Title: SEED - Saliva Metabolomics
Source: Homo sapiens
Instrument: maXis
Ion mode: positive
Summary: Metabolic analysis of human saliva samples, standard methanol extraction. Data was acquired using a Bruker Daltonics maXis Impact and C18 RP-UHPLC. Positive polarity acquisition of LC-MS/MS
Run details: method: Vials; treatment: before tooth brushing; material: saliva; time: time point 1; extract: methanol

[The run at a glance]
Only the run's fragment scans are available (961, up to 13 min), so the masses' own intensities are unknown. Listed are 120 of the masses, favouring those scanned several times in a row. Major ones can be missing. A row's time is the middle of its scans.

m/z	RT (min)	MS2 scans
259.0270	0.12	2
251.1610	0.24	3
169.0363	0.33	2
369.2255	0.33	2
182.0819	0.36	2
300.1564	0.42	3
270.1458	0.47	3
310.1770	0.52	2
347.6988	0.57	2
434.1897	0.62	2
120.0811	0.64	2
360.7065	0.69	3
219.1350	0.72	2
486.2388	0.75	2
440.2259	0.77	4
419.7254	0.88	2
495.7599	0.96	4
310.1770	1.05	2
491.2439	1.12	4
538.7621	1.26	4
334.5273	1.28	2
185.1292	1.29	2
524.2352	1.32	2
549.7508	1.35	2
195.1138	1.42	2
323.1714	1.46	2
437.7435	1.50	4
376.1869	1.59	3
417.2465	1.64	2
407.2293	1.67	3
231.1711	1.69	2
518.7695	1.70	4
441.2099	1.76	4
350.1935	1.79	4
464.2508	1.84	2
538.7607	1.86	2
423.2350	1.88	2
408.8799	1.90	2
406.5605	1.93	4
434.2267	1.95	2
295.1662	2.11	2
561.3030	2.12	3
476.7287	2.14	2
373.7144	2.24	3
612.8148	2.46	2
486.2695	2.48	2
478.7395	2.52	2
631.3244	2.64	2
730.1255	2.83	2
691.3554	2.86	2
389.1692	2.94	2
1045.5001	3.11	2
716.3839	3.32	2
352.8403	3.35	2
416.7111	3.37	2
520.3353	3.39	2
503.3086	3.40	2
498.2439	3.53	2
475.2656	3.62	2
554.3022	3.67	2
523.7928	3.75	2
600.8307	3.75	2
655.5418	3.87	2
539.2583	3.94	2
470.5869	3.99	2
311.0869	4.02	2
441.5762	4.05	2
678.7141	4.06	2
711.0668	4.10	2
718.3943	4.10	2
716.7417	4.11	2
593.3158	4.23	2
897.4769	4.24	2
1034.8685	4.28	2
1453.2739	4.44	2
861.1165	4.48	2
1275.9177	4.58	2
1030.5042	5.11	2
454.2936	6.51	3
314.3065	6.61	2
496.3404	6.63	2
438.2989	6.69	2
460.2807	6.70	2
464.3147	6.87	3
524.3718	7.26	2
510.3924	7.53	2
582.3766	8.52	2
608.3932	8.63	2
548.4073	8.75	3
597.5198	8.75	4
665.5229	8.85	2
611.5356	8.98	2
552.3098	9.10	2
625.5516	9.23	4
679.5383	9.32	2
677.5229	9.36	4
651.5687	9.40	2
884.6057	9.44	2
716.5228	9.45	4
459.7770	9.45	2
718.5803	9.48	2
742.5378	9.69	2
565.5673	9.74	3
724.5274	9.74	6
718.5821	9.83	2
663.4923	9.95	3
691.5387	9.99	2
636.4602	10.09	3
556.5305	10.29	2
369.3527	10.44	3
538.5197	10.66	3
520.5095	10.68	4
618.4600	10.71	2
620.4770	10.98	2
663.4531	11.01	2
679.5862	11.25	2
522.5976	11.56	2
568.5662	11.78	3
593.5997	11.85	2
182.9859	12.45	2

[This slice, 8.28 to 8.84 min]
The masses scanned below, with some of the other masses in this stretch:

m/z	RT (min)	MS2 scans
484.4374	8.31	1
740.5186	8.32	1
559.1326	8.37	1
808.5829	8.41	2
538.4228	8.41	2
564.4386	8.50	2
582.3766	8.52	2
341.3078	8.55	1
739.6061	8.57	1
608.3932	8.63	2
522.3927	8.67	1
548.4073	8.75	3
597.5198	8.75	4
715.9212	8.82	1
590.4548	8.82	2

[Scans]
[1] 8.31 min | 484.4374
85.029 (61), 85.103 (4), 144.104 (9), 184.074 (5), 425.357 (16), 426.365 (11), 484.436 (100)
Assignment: Fragments with one fitting formula: 85.029 C4H5O2+. Ranked ion formulas (unconfirmed): C29H58NO4+ 0.20.

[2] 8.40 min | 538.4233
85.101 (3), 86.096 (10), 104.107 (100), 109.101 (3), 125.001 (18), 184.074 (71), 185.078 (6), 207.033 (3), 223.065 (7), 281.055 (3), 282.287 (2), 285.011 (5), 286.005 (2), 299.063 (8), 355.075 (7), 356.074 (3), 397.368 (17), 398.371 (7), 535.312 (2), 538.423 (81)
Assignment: Tentatively the lipid LPC O-20:0 (C28H60NO6P, [M+H]+). Estimated probability 0.66.
Peak formulas, by exact mass: 86.096 = C5H12N+; 104.107 = C5H14NO+; 125.001 = C2H6O4P+; 184.074 = C5H15NO4P+; 397.368 = C25H49O3+; 538.423 = precursor

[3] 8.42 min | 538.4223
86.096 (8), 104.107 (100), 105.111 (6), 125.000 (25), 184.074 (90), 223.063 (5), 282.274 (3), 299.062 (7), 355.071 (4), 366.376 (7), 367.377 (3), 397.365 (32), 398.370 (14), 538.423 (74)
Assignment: Tentatively the lipid LPC O-20:0 (C28H60NO6P, [M+H]+). Estimated probability 0.66.
Peak formulas, by exact mass: 86.096 = C5H12N+; 104.107 = C5H14NO+; 125.000 = C2H6O4P+; 184.074 = C5H15NO4P+; 366.376 = C24H48NO+; 538.423 = precursor

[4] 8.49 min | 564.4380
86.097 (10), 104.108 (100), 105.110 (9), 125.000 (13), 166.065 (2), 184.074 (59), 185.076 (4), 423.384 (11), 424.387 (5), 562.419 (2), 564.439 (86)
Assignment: Tentatively the lipid LPC O-22:1 (C30H62NO6P, [M+H]+). Estimated probability 0.93.
Peak formulas, by exact mass: 86.097 = C5H12N+; 104.108 = C5H14NO+; 125.000 = C2H6O4P+; 184.074 = C5H15NO4P+; 423.384 = C27H51O3+; 564.439 = precursor

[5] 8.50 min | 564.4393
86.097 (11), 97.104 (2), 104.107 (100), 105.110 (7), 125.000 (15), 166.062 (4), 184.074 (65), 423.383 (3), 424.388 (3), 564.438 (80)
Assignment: Tentatively the lipid LPC O-22:1 (C30H62NO6P, [M+H]+). Estimated probability 0.94.
Peak formulas, by exact mass: 86.097 = C5H12N+; 104.107 = C5H14NO+; 125.000 = C2H6O4P+; 184.074 = C5H15NO4P+; 564.438 = precursor

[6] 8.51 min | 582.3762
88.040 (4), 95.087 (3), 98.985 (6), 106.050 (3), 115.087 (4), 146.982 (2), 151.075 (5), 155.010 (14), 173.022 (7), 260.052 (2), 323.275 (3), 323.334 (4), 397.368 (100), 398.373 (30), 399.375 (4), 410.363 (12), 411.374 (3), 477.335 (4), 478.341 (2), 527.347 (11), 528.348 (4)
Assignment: Tentatively the lipid LPS 22:0 (C28H56NO9P, [M+H]+). Estimated probability 0.67.
Peak formulas, by exact mass: 88.040 = C3H6NO2+; 98.985 = H4O4P+; 151.075 = C9H11O2+; 155.010 = C3H8O5P+; 173.022 = C3H10O6P+; 397.368 = C25H49O3+ (C3H8NO6P lost); 410.363 = C25H48NO3+ (C3H9O6P lost); 477.335 = C25H50O6P+ (C3H7NO3 lost)

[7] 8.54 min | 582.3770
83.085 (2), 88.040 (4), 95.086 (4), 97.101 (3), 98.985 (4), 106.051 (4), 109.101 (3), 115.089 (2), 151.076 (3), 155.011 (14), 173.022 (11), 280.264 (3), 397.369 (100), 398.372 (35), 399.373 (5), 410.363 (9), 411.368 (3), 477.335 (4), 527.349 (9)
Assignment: Composition C28H57NO9P+; not identified further. Estimated probability 0.99. Class: Glycerophospholipids.
Peak formulas, by exact mass: 95.086 = C7H11+; 155.011 = C3H8O5P+; 173.022 = C3H10O6P+; 397.369 = C25H49O3+ (C3H8NO6P lost); 410.363 = C25H48NO3+ (C3H9O6P lost)

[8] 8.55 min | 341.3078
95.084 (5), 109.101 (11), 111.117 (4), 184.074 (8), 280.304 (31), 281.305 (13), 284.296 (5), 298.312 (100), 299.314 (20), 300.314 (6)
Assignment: Best ion formula, uncertain: C21H41O3+. A better scan would help confirm this. Much of the strong signal is not assigned to this ion.

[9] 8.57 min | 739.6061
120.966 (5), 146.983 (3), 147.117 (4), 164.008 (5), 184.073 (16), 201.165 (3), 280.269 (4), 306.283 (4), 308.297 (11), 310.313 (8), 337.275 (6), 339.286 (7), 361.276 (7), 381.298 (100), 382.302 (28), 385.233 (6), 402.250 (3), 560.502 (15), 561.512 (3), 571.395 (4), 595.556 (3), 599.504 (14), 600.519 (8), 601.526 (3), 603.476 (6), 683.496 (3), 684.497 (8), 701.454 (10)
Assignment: Best ion formula, uncertain: C42H84NaO8+. A better scan would help confirm this. Estimated probability 0.86.
Peak formulas, by exact mass: 339.286 = C19H40NaO3+; 381.298 = C21H42NaO4+

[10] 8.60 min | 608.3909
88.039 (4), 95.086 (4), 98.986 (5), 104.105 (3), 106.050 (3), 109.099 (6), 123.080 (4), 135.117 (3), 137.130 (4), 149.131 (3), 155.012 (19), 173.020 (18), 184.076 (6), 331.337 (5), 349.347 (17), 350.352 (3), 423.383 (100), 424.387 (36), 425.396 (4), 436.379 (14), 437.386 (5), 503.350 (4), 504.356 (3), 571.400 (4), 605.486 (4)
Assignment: Tentatively the lipid LPS 24:1 (C30H58NO9P, [M+H]+). Estimated probability 0.68.
Peak formulas, by exact mass: 88.039 = C3H6NO2+; 95.086 = C7H11+; 123.080 = C8H11O+; 155.012 = C3H8O5P+; 173.020 = C3H10O6P+; 184.076 = C12H10NO+; 331.337 = C24H43+; 349.347 = C24H45O+; 423.383 = C27H51O3+ (C3H8NO6P lost); 436.379 = C27H50NO3+ (C3H9O6P lost); 503.350 = C27H52O6P+ (C3H7NO3 lost)

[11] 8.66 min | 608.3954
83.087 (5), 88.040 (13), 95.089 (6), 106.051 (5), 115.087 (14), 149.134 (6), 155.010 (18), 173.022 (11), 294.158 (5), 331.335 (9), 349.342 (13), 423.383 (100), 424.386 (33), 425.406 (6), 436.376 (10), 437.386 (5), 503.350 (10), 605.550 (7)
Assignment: Tentatively the lipid LPS 24:1 (C30H58NO9P, [M+H]+). Estimated probability 0.67.
Peak formulas, by exact mass: 88.040 = C3H6NO2+; 106.051 = C3H8NO3+; 149.134 = C11H17+; 155.010 = C3H8O5P+; 173.022 = C3H10O6P+; 331.335 = C24H43+; 423.383 = C27H51O3+ (C3H8NO6P lost); 503.350 = C27H52O6P+ (C3H7NO3 lost)

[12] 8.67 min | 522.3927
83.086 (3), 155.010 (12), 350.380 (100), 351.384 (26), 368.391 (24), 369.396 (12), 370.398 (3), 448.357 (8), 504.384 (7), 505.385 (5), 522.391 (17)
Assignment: Tentatively the lipid LPE O-22:1 (C27H56NO6P, [M+H]+). Estimated probability 0.88.
Peak formulas, by exact mass: 155.010 = C3H8O5P+; 350.380 = C24H48N+ (C3H9O6P lost); 368.391 = C24H50NO+ (C3H7O5P lost); 448.357 = C24H51NO4P+ (C3H6O2 lost); 504.384 = C27H55NO5P+ (H2O lost); 522.391 = precursor

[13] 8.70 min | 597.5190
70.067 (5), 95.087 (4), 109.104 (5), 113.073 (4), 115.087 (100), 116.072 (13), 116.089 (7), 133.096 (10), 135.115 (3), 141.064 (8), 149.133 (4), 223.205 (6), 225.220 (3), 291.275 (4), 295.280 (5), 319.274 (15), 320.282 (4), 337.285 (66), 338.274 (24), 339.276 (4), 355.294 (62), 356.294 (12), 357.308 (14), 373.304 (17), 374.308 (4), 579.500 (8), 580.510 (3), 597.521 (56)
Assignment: C35H69N2O5+; most likely C35H68N2O5 as [M+H]+. No structure assigned. Estimated probability 0.98. Class: Carboxylic acids and derivatives.
Chance of each structure for C35H68N2O5 [M+H]+: CCCCCCCCCCCCC(CC(=O)NC(CCCN)C(=O)O)OC(=O)CCCCCCCCCCCC(C)C (in silico): 0.07; CC(C)CCCCCCCCCCCC(=O)OC(CCCCCCCCCC(C)C)CC(=O)NC(CCCN)C(=O)O (in silico): 0.05; not listed: 0.88
Peak formulas, by exact mass: 70.067 = C4H8N+; 95.087 = C7H11+; 115.087 = C5H11N2O+; 116.072 = C5H10NO2+; 149.133 = C11H17+; 223.205 = C15H27O+; 319.274 = C20H35N2O+; 337.285 = C20H37N2O2+; 355.294 = C20H39N2O3+; 373.304 = C20H41N2O4+; 597.521 = precursor

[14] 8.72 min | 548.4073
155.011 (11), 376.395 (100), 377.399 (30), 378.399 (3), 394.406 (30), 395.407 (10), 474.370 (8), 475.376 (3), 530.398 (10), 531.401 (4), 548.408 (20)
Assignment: Likely the lipid LPE O-24:2 (C29H58NO6P, [M+H]+). Estimated probability 0.82.
Peak formulas, by exact mass: 155.011 = C3H8O5P+; 376.395 = C26H50N+ (C3H9O6P lost); 394.406 = C26H52NO+ (C3H7O5P lost); 474.370 = C26H53NO4P+ (C3H6O2 lost); 530.398 = C29H57NO5P+ (H2O lost); 548.408 = precursor

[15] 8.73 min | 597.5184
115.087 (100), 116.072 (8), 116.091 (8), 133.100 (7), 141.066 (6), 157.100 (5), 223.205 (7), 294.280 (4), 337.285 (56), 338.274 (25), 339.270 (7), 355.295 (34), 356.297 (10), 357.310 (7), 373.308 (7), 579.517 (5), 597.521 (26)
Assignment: C35H69N2O5+; most likely C35H68N2O5 as [M+H]+. No structure assigned. Estimated probability 0.98. Class: Carboxylic acids and derivatives.
Chance of each structure for C35H68N2O5 [M+H]+: CCCCCCCCCCCCC(CC(=O)NC(CCCN)C(=O)O)OC(=O)CCCCCCCCCCCC(C)C (in silico): 0.07; CC(C)CCCCCCCCCCCC(=O)OC(CCCCCCCCCC(C)C)CC(=O)NC(CCCN)C(=O)O (in silico): 0.05; not listed: 0.88
Peak formulas, by exact mass: 115.087 = C5H11N2O+; 116.072 = C5H10NO2+; 141.066 = C6H9N2O2+; 223.205 = C15H27O+; 294.280 = C19H36NO+; 337.285 = C20H37N2O2+; 355.295 = C20H39N2O3+; 357.310 = C20H41N2O3+; 373.308 = C20H41N2O4+; 597.521 = precursor

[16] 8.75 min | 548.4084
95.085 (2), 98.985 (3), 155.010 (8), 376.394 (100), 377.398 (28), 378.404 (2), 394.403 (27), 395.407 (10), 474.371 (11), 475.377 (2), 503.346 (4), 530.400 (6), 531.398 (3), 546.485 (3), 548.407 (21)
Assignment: Likely the lipid LPE O-24:2 (C29H58NO6P, [M+H]+). Estimated probability 0.82.
Peak formulas, by exact mass: 376.394 = C26H50N+ (C3H9O6P lost); 394.403 = C26H52NO+ (C3H7O5P lost); 474.371 = C26H53NO4P+ (C3H6O2 lost); 530.400 = C29H57NO5P+ (H2O lost); 548.407 = precursor

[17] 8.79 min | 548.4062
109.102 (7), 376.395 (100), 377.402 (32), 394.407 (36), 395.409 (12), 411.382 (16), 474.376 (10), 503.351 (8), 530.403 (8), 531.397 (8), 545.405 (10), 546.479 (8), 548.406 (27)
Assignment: Likely the lipid LPE O-24:2 (C29H58NO6P, [M+H]+). Estimated probability 0.80.
Peak formulas, by exact mass: 109.102 = C8H13+; 376.395 = C26H50N+ (C3H9O6P lost); 394.407 = C26H52NO+ (C3H7O5P lost); 411.382 = C26H51O3+ (C3H8NO3P lost); 474.376 = C26H53NO4P+ (C3H6O2 lost); 503.351 = C27H52O6P+ (C2H7N lost); 530.403 = C29H57NO5P+ (H2O lost); 548.406 = precursor

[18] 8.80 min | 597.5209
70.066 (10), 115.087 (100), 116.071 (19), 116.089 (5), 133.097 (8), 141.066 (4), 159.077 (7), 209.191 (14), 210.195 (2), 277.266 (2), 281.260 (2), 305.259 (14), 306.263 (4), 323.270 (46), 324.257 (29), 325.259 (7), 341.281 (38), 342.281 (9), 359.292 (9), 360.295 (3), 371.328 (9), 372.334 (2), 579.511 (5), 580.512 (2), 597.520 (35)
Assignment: C35H69N2O5+; most likely C35H68N2O5 as [M+H]+. No structure assigned. Estimated probability 1.00. Class: Carboxylic acids and derivatives.
Chance of each structure for C35H68N2O5 [M+H]+: CCCCCCCCCCCCCCCC(=O)OC(CCCCCCCCCCC)CC(=O)NC(CCCN)C(=O)O (in silico): 0.19; CCCCCCCCCCCCCCCC(=O)OC(CCCCCC)CCCCCCC(=O)NC(CCCN)C(=O)O: 0.04; CCCCCCCCCCCCCCCC(=O)NCCCC(NC(=O)CC(O)CCCCCCCCCCC)C(=O)O (in silico): 0.03; not listed: 0.74
Peak formulas, by exact mass: 70.066 = C4H8N+; 115.087 = C5H11N2O+; 116.071 = C5H10NO2+; 133.097 = C5H13N2O2+; 141.066 = C6H9N2O2+; 159.077 = C6H11N2O3+; 209.191 = C14H25O+; 305.259 = C19H33N2O+; 323.270 = C19H35N2O2+; 341.281 = C19H37N2O3+; 359.292 = C19H39N2O4+; 371.328 = C21H43N2O3+; 579.511 = C35H67N2O4+ (H2O lost); 597.520 = precursor

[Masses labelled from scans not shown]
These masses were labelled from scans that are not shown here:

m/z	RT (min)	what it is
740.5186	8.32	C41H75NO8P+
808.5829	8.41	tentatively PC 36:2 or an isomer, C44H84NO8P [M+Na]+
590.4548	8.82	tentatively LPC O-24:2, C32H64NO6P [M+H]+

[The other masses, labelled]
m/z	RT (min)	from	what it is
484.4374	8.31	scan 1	unknown
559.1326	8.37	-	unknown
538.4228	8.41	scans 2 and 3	tentatively LPC O-20:0, C28H60NO6P [M+H]+
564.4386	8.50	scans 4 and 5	tentatively LPC O-22:1, C30H62NO6P [M+H]+
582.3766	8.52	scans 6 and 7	tentatively LPS 22:0, C28H56NO9P [M+H]+
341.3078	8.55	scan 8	tentatively C21H41O3+ (the spectrum may be mixed)
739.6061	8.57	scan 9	tentatively C42H84NaO8+
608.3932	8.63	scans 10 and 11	tentatively LPS 24:1, C30H58NO9P [M+H]+
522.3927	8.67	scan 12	tentatively LPE O-22:1, C27H56NO6P [M+H]+
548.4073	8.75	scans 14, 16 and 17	likely LPE O-24:2, C29H58NO6P [M+H]+
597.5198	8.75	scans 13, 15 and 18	probably C35H68N2O5 [M+H]+
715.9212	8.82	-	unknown